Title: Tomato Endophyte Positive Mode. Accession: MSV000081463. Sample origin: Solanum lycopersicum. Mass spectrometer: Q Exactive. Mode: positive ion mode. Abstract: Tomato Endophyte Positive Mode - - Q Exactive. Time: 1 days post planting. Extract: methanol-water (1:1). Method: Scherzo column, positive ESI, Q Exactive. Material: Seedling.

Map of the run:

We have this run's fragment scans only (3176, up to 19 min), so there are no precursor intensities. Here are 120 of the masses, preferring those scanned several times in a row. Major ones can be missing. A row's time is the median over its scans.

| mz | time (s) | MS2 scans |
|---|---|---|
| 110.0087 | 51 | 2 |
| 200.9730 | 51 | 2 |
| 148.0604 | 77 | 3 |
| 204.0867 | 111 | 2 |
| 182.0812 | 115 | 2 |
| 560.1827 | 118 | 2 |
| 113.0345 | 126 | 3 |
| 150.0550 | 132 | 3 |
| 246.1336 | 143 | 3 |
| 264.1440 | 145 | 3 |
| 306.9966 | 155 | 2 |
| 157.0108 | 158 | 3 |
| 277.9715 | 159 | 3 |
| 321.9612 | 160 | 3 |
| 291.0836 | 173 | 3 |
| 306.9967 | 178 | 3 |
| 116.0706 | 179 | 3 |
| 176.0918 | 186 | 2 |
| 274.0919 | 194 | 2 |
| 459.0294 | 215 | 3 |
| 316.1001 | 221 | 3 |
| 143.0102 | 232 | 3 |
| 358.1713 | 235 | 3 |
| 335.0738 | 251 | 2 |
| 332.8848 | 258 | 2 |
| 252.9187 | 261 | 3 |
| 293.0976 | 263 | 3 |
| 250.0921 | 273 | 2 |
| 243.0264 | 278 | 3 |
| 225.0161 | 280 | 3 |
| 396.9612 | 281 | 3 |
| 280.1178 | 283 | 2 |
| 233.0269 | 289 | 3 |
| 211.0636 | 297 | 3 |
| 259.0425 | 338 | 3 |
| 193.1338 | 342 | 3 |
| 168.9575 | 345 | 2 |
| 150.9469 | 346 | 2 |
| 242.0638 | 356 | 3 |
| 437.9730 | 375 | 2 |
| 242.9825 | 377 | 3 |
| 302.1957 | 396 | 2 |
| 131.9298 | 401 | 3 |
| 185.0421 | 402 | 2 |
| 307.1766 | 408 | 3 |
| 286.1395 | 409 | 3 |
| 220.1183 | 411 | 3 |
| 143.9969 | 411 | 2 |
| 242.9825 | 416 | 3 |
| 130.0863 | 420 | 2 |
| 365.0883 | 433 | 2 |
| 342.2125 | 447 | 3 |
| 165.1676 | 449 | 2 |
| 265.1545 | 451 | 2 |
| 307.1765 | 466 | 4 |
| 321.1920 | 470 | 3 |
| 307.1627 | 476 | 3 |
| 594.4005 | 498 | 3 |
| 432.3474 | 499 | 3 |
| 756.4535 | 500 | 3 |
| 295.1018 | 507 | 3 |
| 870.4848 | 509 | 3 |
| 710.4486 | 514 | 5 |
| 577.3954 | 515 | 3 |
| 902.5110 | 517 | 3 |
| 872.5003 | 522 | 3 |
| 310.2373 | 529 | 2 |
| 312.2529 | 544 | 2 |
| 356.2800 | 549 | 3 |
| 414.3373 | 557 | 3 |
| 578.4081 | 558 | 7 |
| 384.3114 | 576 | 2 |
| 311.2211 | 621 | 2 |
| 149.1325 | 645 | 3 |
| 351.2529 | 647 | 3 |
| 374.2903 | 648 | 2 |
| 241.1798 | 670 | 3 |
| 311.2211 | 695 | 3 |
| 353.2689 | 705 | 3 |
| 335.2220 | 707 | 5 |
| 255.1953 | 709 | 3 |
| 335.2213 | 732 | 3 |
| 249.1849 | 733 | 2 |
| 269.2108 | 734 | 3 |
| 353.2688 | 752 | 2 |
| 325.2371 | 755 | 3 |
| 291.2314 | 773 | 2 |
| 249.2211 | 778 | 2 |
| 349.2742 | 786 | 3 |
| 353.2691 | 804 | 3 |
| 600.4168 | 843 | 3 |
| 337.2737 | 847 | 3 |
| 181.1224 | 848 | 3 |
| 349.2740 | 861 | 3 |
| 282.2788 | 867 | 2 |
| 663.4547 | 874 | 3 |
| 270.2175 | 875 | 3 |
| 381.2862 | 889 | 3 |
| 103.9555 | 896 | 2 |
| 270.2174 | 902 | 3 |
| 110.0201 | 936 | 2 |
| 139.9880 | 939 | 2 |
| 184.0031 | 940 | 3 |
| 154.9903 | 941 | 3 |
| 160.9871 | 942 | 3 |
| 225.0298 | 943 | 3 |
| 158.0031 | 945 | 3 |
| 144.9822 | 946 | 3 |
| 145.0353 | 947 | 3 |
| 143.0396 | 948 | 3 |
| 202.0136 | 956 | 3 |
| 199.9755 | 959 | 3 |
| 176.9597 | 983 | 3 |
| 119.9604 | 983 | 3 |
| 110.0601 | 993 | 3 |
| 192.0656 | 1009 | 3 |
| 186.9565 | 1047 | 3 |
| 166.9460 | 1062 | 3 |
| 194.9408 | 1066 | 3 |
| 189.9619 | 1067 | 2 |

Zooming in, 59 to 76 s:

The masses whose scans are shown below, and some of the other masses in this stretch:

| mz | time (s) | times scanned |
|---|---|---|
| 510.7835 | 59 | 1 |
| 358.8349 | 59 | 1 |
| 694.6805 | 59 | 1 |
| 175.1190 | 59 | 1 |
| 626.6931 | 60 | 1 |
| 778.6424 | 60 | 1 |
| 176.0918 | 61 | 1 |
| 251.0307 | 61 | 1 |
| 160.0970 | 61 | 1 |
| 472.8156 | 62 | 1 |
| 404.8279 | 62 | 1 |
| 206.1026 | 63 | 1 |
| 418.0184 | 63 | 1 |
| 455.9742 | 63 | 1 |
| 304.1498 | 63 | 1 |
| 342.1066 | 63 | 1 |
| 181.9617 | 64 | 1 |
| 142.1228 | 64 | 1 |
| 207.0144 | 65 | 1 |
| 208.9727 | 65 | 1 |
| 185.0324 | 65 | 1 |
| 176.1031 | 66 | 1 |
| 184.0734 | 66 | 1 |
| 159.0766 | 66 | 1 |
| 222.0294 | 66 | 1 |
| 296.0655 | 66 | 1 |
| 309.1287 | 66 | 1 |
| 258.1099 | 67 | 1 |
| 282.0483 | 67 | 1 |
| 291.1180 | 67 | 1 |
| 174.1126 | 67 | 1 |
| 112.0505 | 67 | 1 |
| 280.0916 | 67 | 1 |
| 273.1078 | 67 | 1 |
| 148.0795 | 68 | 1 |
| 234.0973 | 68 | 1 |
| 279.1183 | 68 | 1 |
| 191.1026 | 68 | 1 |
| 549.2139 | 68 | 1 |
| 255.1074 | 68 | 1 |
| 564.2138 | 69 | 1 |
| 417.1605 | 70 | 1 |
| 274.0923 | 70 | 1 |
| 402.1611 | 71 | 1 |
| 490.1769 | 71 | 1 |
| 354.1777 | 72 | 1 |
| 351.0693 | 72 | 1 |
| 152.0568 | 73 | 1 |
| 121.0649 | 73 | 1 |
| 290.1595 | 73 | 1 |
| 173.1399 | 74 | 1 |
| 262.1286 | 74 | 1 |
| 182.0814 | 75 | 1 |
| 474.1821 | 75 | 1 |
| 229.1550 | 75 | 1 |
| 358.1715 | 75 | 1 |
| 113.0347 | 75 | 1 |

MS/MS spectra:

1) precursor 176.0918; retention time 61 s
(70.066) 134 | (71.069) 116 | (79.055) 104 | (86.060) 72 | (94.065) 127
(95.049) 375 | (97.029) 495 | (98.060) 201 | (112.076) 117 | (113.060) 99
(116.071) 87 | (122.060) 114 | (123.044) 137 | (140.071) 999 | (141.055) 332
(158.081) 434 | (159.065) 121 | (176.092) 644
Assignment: Likely formula C7H13NO4 ([M+H]+, ion C7H14NO4+).
Chance of each structure for C7H13NO4 [M+H]+:
  Calistegin B2, OC1C2CCC(O)(N2)C(O)C1O: 7%
  3,5-dihydroxy-7-iminoheptanoic acid, N=CCC(O)CC(O)CC(=O)O: 6%
  something else: 87%
Peaks:
  176.092 C7H14NO4+ (precursor)
  159.065 C7H11O4+ (NH3 lost)
  158.081 C7H12NO3+ (H2O lost)
  141.055 C7H9O3+ (H2O + NH3 lost)
  140.071 C7H10NO2+ (2 H2O lost)
  123.044 C7H7O2+ (2 H2O + NH3 lost)
  122.060 C7H8NO+ (3 H2O lost)
  116.071 C5H10NO2+ (C2H4O2 lost)
  113.060 C6H9O2+ (CH5NO2 lost)
  112.076 C6H10NO+ (CH2O2 + H2O lost)
  98.060 C5H8NO+ (C2H6O3 lost)
  97.029 C5H5O2+
  95.049 C6H7O+
  94.065 C6H8N+
  86.060 C4H8NO+ (C3H6O3 lost)
  79.055 C6H7+
  70.066 C4H8N+ (C3H6O4 lost)

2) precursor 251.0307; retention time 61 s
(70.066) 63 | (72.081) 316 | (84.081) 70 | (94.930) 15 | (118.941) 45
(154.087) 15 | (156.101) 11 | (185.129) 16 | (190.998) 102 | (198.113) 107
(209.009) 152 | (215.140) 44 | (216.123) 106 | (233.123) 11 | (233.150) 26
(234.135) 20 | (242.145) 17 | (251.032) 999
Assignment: Not annotated.

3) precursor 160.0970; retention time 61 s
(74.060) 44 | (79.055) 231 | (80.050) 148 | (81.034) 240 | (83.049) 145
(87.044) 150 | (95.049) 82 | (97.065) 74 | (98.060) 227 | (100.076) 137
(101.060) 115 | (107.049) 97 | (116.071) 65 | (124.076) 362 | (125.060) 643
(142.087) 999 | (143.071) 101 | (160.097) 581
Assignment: The ion is C7H14NO3+.
Peaks:
  160.097 C7H14NO3+ (precursor)
  143.071 C7H11O3+ (NH3 lost)
  142.087 C7H12NO2+ (H2O lost)
  125.060 C7H9O2+ (H2O + NH3 lost)
  124.076 C7H10NO+ (2 H2O lost)
  116.071 C5H10NO2+ (C2H4O lost)
  107.049 C7H7O+ (2 H2O + NH3 lost)
  101.060 C5H9O2+ (C2H5NO lost)
  100.076 C5H10NO+ (C2H4O2 lost)
  98.060 C5H8NO+ (C2H6O2 lost)
  97.065 C6H9O+ (CH5NO2 lost)
  95.049 C6H7O+
  87.044 C4H7O2+ (C3H7NO lost)
  83.049 C5H7O+ (C2H7NO2 lost)
  81.034 C5H5O+
  80.050 C5H6N+
  79.055 C6H7+
  74.060 C3H8NO+ (C4H6O2 lost)

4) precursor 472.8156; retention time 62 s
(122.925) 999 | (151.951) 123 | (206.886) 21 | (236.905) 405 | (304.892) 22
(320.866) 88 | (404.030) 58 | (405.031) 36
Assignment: Reads as inorganic or metal-containing ion.

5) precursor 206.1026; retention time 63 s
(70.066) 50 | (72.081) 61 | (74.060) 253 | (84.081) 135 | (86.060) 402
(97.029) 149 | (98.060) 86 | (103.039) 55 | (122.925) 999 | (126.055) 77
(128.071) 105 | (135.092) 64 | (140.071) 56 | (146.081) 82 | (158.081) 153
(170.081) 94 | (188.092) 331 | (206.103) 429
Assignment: The ion is C8H16NO5+.
Peaks:
  206.103 C8H16NO5+ (precursor)
  188.092 C8H14NO4+ (H2O lost)
  170.081 C8H12NO3+ (2 H2O lost)
  158.081 C7H12NO3+ (CH4O2 lost)
  146.081 C6H12NO3+ (C2H4O2 lost)
  140.071 C7H10NO2+
  128.071 C6H10NO2+ (C2H6O3 lost)
  126.055 C6H8NO2+
  103.039 C4H7O3+ (C4H9NO2 lost)
  98.060 C5H8NO+ (C3H8O4 lost)
  97.029 C5H5O2+
  86.060 C4H8NO+ (C4H8O4 lost)
  84.081 C5H10N+ (C3H6O5 lost)
  74.060 C3H8NO+ (C5H8O4 lost)
  72.081 C4H10N+ (C4H6O5 lost)
  70.066 C4H8N+ (C4H8O5 lost)

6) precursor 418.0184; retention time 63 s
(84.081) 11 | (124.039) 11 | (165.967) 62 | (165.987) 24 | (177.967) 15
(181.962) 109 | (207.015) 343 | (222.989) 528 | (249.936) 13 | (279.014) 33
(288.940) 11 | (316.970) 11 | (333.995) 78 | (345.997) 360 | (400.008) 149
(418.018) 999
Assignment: Precursor loses H2O to 400.008. Tentative formulas, best first: C16H17ClNO6S2+, score 0.40.

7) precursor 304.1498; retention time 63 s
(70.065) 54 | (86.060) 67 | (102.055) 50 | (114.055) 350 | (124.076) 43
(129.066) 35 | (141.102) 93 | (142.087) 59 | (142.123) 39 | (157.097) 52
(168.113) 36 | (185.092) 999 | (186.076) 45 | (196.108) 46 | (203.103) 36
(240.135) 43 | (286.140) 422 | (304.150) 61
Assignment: Likely Nicotianamine, NC(CCNC(CCN1CCC1C(=O)O)C(=O)O)C(=O)O (C12H21N3O6, [M+H]+).
Chance of each structure for C12H21N3O6 [M+H]+:
  Nicotianamine, NC(CCNC(CCN1CCC1C(=O)O)C(=O)O)C(=O)O: 76%
  something else: 24%
Peaks:
  304.150 C12H22N3O6+ (precursor)
  286.140 C12H20N3O5+ (H2O lost)
  240.135 C11H18N3O3+ (CH2O2 + H2O lost)
  196.108 C9H14N3O2+ (C3H8O4 lost)
  186.076 C8H12NO4+ from *C(CCN1CCC1C(=O)O)C(=O)O
  185.092 C8H13N2O3+ (C4H9NO3 lost)
  157.097 C7H13N2O2+ (C5H9NO4 lost)
  142.087 C7H12NO2+ (C5H10N2O4 lost)
  141.102 C7H13N2O+ (C5H9NO5 lost)
  124.076 C7H10NO+ (C5H12N2O5 lost)
  114.055 C5H8NO2+ from *CN1CCC1C(=O)O
  102.055 C4H8NO2+
  86.060 C4H8NO+
  70.065 C4H8N+

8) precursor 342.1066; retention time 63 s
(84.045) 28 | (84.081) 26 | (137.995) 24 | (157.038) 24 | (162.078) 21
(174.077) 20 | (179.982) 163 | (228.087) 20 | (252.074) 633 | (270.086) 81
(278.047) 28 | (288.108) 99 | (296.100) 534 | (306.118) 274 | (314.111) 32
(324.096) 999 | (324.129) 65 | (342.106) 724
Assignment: Comes out with scan 7, and the two masses fit one molecule, C12H21N3O6, as [M+H]+ there and [M+K]+ here. [M+K]+ of C12H21N3O6; best candidate, uncertain: Nicotianamine, NC(CCNC(CCN1CCC1C(=O)O)C(=O)O)C(=O)O. This ion alone may not settle the call.
Peaks:
  342.106 C12H21KN3O6+ (precursor)
  324.096 C12H19KN3O5+ (H2O lost)
  296.100 C11H19KN3O4+ (CH2O2 lost)
  270.086 C9H17KN3O4+ (C3H4O2 lost)
  252.074 C9H15KN3O3+ (C3H6O3 lost)
  179.982 C6H5KO4+•

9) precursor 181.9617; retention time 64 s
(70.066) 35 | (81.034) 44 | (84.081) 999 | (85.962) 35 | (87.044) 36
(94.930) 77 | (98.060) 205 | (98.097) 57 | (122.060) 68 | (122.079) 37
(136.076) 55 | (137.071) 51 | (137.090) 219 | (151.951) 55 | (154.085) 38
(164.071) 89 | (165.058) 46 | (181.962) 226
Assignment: Unassigned.

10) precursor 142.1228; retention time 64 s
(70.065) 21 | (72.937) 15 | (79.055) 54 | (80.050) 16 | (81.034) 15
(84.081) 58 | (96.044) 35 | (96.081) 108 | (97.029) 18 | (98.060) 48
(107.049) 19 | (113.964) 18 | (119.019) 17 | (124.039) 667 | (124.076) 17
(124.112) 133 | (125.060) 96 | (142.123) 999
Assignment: Likely formula C8H15NO ([M+H]+, ion C8H16NO+).

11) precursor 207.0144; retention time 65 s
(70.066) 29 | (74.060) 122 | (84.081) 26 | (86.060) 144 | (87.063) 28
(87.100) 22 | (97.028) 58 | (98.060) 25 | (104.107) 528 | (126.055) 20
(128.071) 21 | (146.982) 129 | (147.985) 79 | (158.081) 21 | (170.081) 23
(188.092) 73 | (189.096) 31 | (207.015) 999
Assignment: Unknown.

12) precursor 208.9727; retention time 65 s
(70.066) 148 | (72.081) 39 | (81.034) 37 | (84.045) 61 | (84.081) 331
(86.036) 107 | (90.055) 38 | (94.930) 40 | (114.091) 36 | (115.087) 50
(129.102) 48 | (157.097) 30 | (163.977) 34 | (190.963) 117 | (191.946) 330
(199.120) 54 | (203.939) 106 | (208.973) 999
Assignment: Reads as inorganic or metal-containing ion. This scan alone may not settle the call.

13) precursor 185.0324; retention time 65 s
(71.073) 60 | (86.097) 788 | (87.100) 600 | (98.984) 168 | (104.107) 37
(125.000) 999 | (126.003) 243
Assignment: Best ion formula, uncertain: C5H10KN2O3+. This ion alone may not settle the call.

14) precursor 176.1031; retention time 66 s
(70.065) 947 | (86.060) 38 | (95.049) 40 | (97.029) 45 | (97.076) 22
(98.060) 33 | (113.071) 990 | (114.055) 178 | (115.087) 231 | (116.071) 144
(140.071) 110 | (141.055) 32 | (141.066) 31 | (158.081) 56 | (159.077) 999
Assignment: [M+H]+, C6H13N3O3, N=C(O)NCCCC(N)C(=O)O, Citrulline [level 2].
Peaks:
  159.077 C6H11N2O3+ (NH3 lost)
  141.066 C6H9N2O2+ (H2O + NH3 lost)
  116.071 C5H10NO2+ from *CCCC(N)C(=O)O
  115.087 C5H11N2O+ (CH3NO2 lost)
  114.055 C5H8NO2+ (CH6N2O lost)
  113.071 C5H9N2O+ (CH5NO2 lost)
  97.076 C5H9N2+ (CH5NO3 lost)
  86.060 C4H8NO+ (C2H6N2O2 lost)
  70.065 C4H8N+ (C2H6N2O3 lost)

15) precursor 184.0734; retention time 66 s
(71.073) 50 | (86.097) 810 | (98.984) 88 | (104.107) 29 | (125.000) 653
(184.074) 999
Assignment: [M]+ of Phosphocholine (C5H15NO4P); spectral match. C[N+](C)(C)CCOP(=O)(O)O.
Peaks:
  184.074 C5H15NO4P+ (precursor)
  125.000 C2H6O4P+ (C3H9N lost)
  104.107 C5H14NO+ choline
  98.984 H4O4P+ (C5H11N lost)
  86.097 C5H12N+ (H3PO4 lost)

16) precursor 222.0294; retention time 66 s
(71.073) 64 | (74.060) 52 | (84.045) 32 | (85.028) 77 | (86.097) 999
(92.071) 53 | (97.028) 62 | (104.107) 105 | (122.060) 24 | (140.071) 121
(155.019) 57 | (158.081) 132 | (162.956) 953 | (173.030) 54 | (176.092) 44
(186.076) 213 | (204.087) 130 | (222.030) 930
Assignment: Likely Phosphocholine, C[N+](C)(C)CCOP(=O)([O-])O (C5H14NO4P, [M+K]+).
Chance of each structure for C5H14NO4P [M+K]+:
  Phosphocholine, C[N+](C)(C)CCOP(=O)([O-])O: 87%
  something else: 13%
Peaks:
  222.030 C5H14KNO4P+ (precursor)
  162.956 C2H5KO4P+ (C3H9N lost)
  104.107 C5H14NO+ choline
  86.097 C5H12N+ (H2KO4P lost)
  74.060 C3H8NO+ (C2H6KO3P lost)

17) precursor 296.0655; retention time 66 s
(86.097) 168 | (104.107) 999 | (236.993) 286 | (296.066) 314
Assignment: Likely Glycero-3-phosphocholine, C[N+](C)(C)CCOP(=O)([O-])OCC(O)CO (C8H20NO6P, [M+K]+).
Chance of each structure for C8H20NO6P [M+K]+:
  Glycero-3-phosphocholine, C[N+](C)(C)CCOP(=O)([O-])OCC(O)CO: 87%
  something else: 13%
Peaks:
  296.066 C8H20KNO6P+ (precursor)
  236.993 C5H11KO6P+ from *CCOP(=O)([O-])OCC(O)CO
  104.107 C5H14NO+ choline
  86.097 C5H12N+

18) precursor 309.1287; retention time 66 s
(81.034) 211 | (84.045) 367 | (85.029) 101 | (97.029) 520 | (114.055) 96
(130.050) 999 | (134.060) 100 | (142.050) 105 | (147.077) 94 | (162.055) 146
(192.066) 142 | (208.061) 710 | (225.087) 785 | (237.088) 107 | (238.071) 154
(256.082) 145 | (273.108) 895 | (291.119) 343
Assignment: Likely formula C11H20N2O8 ([M+H]+, ion C11H21N2O8+).
Chance of each structure for C11H20N2O8 [M+H]+:
  NC(=O)CCC(NCC(=O)C(O)C(O)C(O)CO)C(=O)O: 45%
  NC(=O)CCC(NC(C=O)C(O)C(O)C(O)CO)C(=O)O (in silico): 3%
  something else: 52%
Peaks:
  291.119 C11H19N2O7+ (H2O lost)
  273.108 C11H17N2O6+ (2 H2O lost)
  256.082 C11H14NO6+ (2 H2O + NH3 lost)
  238.071 C11H12NO5+
  237.088 C11H13N2O4+
  225.087 C10H13N2O4+
  208.061 C10H10NO4+
  192.066 C10H10NO3+
  162.055 C9H8NO2+
  147.077 C5H11N2O3+ (C6H10O5 lost)
  142.050 C6H8NO3+ (C5H13NO5 lost)
  134.060 C8H8NO+
  130.050 C5H8NO3+ (C6H13NO5 lost)
  114.055 C5H8NO2+ (C6H13NO6 lost)
  97.029 C5H5O2+
  85.029 C4H5O2+
  84.045 C4H6NO+
  81.034 C5H5O+

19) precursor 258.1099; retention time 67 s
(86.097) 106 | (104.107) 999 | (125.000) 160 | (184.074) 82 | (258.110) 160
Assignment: Comes out with scan 17, and together they fit one molecule, C8H20NO6P, as [M+K]+ there and [M+H]+ here. From this scan alone: Tentative formulas, best first: C8H21NO6P+, score 0.69; C10H21KNO4+, score 0.14; C13H17NNaO3+, score 0.08. Under C8H21NO6P+: fragment formulas: 184.074 C5H15NO4P+, 125.000 C2H6O4P+, 104.107 C5H14NO+, 86.097 C5H12N+. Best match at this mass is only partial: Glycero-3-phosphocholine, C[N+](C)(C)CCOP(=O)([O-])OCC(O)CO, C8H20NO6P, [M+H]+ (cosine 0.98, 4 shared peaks).

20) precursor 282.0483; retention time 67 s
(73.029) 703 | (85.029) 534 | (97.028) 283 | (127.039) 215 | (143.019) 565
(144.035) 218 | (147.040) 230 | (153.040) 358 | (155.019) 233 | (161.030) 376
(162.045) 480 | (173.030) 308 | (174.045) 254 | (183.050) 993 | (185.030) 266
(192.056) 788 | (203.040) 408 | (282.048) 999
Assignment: Low-mass fragments fit 127.039 C6H7O3+, 97.028 C5H5O2+, 85.029 C4H5O2+, 73.029 C3H5O2+.

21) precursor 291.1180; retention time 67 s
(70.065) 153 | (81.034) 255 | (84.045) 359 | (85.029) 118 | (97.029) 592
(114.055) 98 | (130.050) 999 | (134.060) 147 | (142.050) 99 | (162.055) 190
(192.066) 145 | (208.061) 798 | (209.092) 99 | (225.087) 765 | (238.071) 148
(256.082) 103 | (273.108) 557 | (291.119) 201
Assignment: Appears at about the same time as scan 18, and the two masses fit one molecule, C11H20N2O8, as [M+H]+ there and [M+H-H2O]+ here. The ion is then C11H19N2O7+.
Chance of each structure:
  Chrysopine, NC(=O)CCC1NCC2(OCC(O)C(O)C2O)OC1=O as [M+H]+: 25%
  NC(=O)CCC(NCC(=O)C(O)C(O)C(O)CO)C(=O)O as [M+H-H2O]+: 21%
  something else: 54%
Peaks:
  291.119 C11H19N2O7+ (precursor)
  273.108 C11H17N2O6+ (H2O lost)
  256.082 C11H14NO6+ (H2O + NH3 lost)
  238.071 C11H12NO5+ (2 H2O + NH3 lost)
  225.087 C10H13N2O4+
  209.092 C10H13N2O3+
  208.061 C10H10NO4+
  192.066 C10H10NO3+
  162.055 C9H8NO2+
  142.050 C6H8NO3+ (C5H11NO4 lost)
  134.060 C8H8NO+
  130.050 C5H8NO3+ (C6H11NO4 lost)
  114.055 C5H8NO2+ (C6H11NO5 lost)
  97.029 C5H5O2+ (C6H14N2O5 lost)
  85.029 C4H5O2+
  84.045 C4H6NO+
  81.034 C5H5O+
  70.065 C4H8N+

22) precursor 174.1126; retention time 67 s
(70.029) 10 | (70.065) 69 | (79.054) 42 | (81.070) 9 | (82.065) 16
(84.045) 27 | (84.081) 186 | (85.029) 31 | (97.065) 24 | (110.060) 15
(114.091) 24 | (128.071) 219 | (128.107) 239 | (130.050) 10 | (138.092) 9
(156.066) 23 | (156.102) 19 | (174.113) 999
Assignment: Level 3: related to the [M+H]+ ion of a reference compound, CC(O)CNC(C)C(=O)O, with +C2H2 (+26.0157 Da). So [M+H]+ of C8H15NO3. The link is tentative.
Peaks:
  174.113 C8H16NO3+ (precursor)
  156.102 C8H14NO2+ (H2O lost)
  130.050 C5H8NO3+ (C3H8 lost)
  128.107 C7H14NO+ (CH2O2 lost)
  128.071 C6H10NO2+ (C2H6O lost)
  114.091 C6H12NO+ (C2H4O2 lost)
  110.060 C6H8NO+
  84.081 C5H10N+ (C3H6O3 lost)
  84.045 C4H6NO+ (C4H10O2 lost)
  70.065 C4H8N+ (C4H8O3 lost)

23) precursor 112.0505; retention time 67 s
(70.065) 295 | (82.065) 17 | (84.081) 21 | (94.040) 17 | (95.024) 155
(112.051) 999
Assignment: Likely formula C4H5N3O ([M+H]+, ion C4H6N3O+).

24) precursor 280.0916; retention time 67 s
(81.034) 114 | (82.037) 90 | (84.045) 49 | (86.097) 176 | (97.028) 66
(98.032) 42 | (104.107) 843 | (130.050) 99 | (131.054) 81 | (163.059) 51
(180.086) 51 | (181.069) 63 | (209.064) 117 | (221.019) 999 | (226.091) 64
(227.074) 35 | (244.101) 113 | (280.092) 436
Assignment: Comes out with scan 17, and the two masses fit one molecule, C8H20NO6P, as [M+K]+ there and [M+Na]+ here. C8H20NO6P, seen as [M+Na]+; assigned to Glycero-3-phosphocholine, C[N+](C)(C)CCOP(=O)([O-])OCC(O)CO.
Chance of each structure for C8H20NO6P [M+Na]+:
  Glycero-3-phosphocholine, C[N+](C)(C)CCOP(=O)([O-])OCC(O)CO: 93%
  something else: 7%
Peaks:
  280.092 C8H20NNaO6P+ (precursor)
  221.019 C5H11NaO6P+ from *CCOP(=O)([O-])OCC(O)CO
  130.050 C5H8NO3+
  104.107 C5H14NO+ choline
  97.028 C5H5O2+
  86.097 C5H12N+ (C3H8NaO6P lost)
  84.045 C4H6NO+
  81.034 C5H5O+

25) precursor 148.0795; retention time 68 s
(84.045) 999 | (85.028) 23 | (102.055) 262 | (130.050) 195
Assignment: Likely Glutamine, NC(=O)CCC(N)C(=O)O (C5H10N2O3, [M+H]+). The selected precursor is its M+1 isotope peak.

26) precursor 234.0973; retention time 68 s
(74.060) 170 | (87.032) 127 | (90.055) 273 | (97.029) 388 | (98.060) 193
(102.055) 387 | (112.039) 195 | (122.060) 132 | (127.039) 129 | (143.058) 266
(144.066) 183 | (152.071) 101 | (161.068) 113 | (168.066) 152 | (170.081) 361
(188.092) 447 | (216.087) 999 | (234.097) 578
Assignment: The ion is C9H16NO6+.
Peaks:
  234.097 C9H16NO6+ (precursor)
  216.087 C9H14NO5+ (H2O lost)
  188.092 C8H14NO4+ (CH2O2 lost)
  170.081 C8H12NO3+ (CH2O2 + H2O lost)
  168.066 C8H10NO3+
  152.071 C8H10NO2+
  144.066 C6H10NO3+ (C3H6O3 lost)
  127.039 C6H7O3+ (C3H9NO3 lost)
  122.060 C7H8NO+
  112.039 C5H6NO2+ (C4H10O4 lost)
  102.055 C4H8NO2+ (C5H8O4 lost)
  98.060 C5H8NO+ (C4H8O5 lost)
  97.029 C5H5O2+ (C4H11NO4 lost)
  90.055 C3H8NO2+ (C6H8O4 lost)
  74.060 C3H8NO+ (C6H8O5 lost)

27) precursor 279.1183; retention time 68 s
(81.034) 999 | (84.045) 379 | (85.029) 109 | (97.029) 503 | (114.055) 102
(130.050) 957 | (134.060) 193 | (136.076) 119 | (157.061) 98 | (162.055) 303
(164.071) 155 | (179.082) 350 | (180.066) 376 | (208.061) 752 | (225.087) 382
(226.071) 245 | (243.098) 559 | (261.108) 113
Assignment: Likely formula C10H18N2O7 ([M+H]+, ion C10H19N2O7+).
Peaks:
  261.108 C10H17N2O6+ (H2O lost)
  243.098 C10H15N2O5+ (2 H2O lost)
  226.071 C10H12NO5+ (2 H2O + NH3 lost)
  225.087 C10H13N2O4+ (3 H2O lost)
  208.061 C10H10NO4+
  180.066 C9H10NO3+
  179.082 C9H11N2O2+
  164.071 C9H10NO2+
  162.055 C9H8NO2+
  157.061 C6H9N2O3+ (C4H10O4 lost)
  136.076 C8H10NO+
  134.060 C8H8NO+
  130.050 C5H8NO3+ (C5H11NO4 lost)
  114.055 C5H8NO2+ (C5H11NO5 lost)
  97.029 C5H5O2+ (C5H14N2O5 lost)
  85.029 C4H5O2+ (C6H14N2O5 lost)
  84.045 C4H6NO+ (C6H13NO6 lost)
  81.034 C5H5O+ (C5H14N2O6 lost)

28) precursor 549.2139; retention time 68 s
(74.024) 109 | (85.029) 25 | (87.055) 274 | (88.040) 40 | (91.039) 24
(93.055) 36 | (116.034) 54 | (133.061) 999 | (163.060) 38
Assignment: Low-mass fragments fit 116.034 C4H6NO3+, 87.055 C3H7N2O+, 74.024 C2H4NO2+. Tentative formulas, best first: C19H37N2O16+, score 0.29.

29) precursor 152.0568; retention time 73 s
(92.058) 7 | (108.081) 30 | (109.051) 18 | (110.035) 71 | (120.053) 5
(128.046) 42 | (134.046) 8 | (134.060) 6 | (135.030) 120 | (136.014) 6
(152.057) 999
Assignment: [M+H]+, C5H5N5O, Nc1nc(=O)c2[nH]cnc2[nH]1, guanine [level 2].
Peaks:
  152.057 C5H6N5O+ (precursor)
  135.030 C5H3N4O+ (NH3 lost)
  134.046 C5H4N5+ (H2O lost)
  110.035 C4H4N3O+ (CH2N2 lost)
  109.051 C4H5N4+ (HNCO lost)

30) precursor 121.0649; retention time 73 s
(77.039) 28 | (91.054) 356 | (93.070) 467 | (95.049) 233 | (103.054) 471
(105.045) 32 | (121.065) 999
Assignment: The ion is C8H9O+.
Peaks:
  121.065 C8H9O+ (precursor)
  103.054 C8H7+ (H2O lost)
  95.049 C6H7O+ (C2H2 lost)
  93.070 C7H9+ (CO lost)
  91.054 C7H7+ (CH2O lost)
  77.039 C6H5+ (C2H4O lost)

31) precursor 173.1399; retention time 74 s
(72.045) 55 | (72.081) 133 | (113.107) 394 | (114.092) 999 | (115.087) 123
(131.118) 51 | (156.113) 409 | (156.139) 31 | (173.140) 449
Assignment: Putatively Acetylagmatine (C7H16N4O, [M+H]+): CC(=O)NCCCCN=C(N)N.
Peaks:
  173.140 C7H17N4O+ (precursor)
  156.113 C7H14N3O+ (NH3 lost)
  131.118 C6H15N2O+ (CH2N2 lost)
  115.087 C5H11N2O+ (C2H6N2 lost)
  114.092 C6H12NO+ from *CCCCNC(C)=O
  113.107 C6H13N2+ (CH4N2O lost)

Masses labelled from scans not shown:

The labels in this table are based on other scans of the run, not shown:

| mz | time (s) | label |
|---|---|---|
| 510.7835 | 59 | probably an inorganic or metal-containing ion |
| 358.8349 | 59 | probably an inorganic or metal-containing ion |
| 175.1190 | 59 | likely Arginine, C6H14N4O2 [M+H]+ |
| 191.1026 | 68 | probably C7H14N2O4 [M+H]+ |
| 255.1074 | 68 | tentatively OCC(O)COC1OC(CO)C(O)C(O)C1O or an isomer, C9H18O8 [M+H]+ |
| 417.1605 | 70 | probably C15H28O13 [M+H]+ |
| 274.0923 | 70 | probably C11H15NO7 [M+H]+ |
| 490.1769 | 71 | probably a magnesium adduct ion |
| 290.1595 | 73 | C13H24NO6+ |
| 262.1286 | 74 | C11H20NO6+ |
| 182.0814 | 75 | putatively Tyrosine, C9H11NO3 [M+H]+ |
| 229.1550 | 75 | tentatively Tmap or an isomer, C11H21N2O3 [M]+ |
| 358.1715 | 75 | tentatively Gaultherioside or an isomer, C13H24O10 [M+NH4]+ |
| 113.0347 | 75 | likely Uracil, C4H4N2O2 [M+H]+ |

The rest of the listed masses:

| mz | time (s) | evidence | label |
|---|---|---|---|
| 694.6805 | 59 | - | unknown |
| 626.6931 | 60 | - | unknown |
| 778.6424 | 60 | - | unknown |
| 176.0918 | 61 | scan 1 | probably C7H13NO4 [M+H]+ |
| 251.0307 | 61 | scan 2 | unknown |
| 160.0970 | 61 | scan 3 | C7H14NO3+ |
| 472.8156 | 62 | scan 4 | probably an inorganic or metal-containing ion |
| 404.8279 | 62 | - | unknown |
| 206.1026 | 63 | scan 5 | C8H16NO5+ |
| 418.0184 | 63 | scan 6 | unknown |
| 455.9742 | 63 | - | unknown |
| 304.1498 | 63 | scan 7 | likely Nicotianamine, C12H21N3O6 [M+H]+ |
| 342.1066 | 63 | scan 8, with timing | probably [M+K]+ of the molecule that gives 304.1498 (likely Nicotianamine) |
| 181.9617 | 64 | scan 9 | unknown |
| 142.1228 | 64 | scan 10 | probably C8H15NO [M+H]+ |
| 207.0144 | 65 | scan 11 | unknown |
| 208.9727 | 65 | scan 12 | probably an inorganic or metal-containing ion |
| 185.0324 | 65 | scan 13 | tentatively C5H10KN2O3+ |
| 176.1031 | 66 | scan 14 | putatively Citrulline, C6H13N3O3 [M+H]+ |
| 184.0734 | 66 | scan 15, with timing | putatively Phosphocholine, C5H15NO4P [M]+, though it may just be [M+H]+ of the molecule that gives 222.0294 (likely Phosphocholine) |
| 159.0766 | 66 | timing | probably [M+H-NH3]+ of the molecule that gives 176.1031 (putatively Citrulline) |
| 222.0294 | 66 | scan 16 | likely Phosphocholine, C5H14NO4P [M+K]+ |
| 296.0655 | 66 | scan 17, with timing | probably [M+K]+ of the molecule that gives 280.0916 (Glycero-3-phosphocholine) |
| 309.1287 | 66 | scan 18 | probably C11H20N2O8 [M+H]+ |
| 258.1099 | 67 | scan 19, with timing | probably [M+H]+ of the molecule that gives 280.0916 (Glycero-3-phosphocholine) |
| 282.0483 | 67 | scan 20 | unknown |
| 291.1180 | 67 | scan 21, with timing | probably [M+H-H2O]+ of the molecule that gives 309.1287 (C11H20N2O8) |
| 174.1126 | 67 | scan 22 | probably C8H15NO3 [M+H]+ |
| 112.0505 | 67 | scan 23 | probably C4H5N3O [M+H]+ |
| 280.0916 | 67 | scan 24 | Glycero-3-phosphocholine, C8H20NO6P [M+Na]+ |
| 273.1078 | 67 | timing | probably [M+H-2H2O]+ of the molecule that gives 309.1287 (C11H20N2O8) |
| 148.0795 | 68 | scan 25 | perhaps an isotope peak of C5H11N2O3+ |
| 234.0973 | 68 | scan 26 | C9H16NO6+ |
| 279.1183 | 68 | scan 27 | probably C10H18N2O7 [M+H]+ |
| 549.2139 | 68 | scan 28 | unknown |
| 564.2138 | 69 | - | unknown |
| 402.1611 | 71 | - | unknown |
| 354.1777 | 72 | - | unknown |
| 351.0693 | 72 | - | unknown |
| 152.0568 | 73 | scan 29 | putatively guanine, C5H5N5O [M+H]+ |
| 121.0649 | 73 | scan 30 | C8H9O+ |
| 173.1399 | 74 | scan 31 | putatively Acetylagmatine, C7H16N4O [M+H]+ |
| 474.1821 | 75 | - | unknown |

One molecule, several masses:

- At 63 s, 2 masses probably come from one molecule, likely Nicotianamine (C12H21N3O6): 304.1498 [M+H]+ and 342.1066 [M+K]+.
- At 66 s, 2 masses probably come from one molecule, putatively Citrulline (C6H13N3O3): 176.1031 [M+H]+ and 159.0766 [M+H-NH3]+.
- At 66 s, 3 masses probably come from one molecule, C11H20N2O8: 309.1287 [M+H]+, 291.1180 [M+H-H2O]+ and 273.1078 [M+H-2H2O]+.
- At 67 s, 3 masses probably come from one molecule, Glycero-3-phosphocholine (C8H20NO6P): 280.0916 [M+Na]+, 258.1099 [M+H]+ and 296.0655 [M+K]+.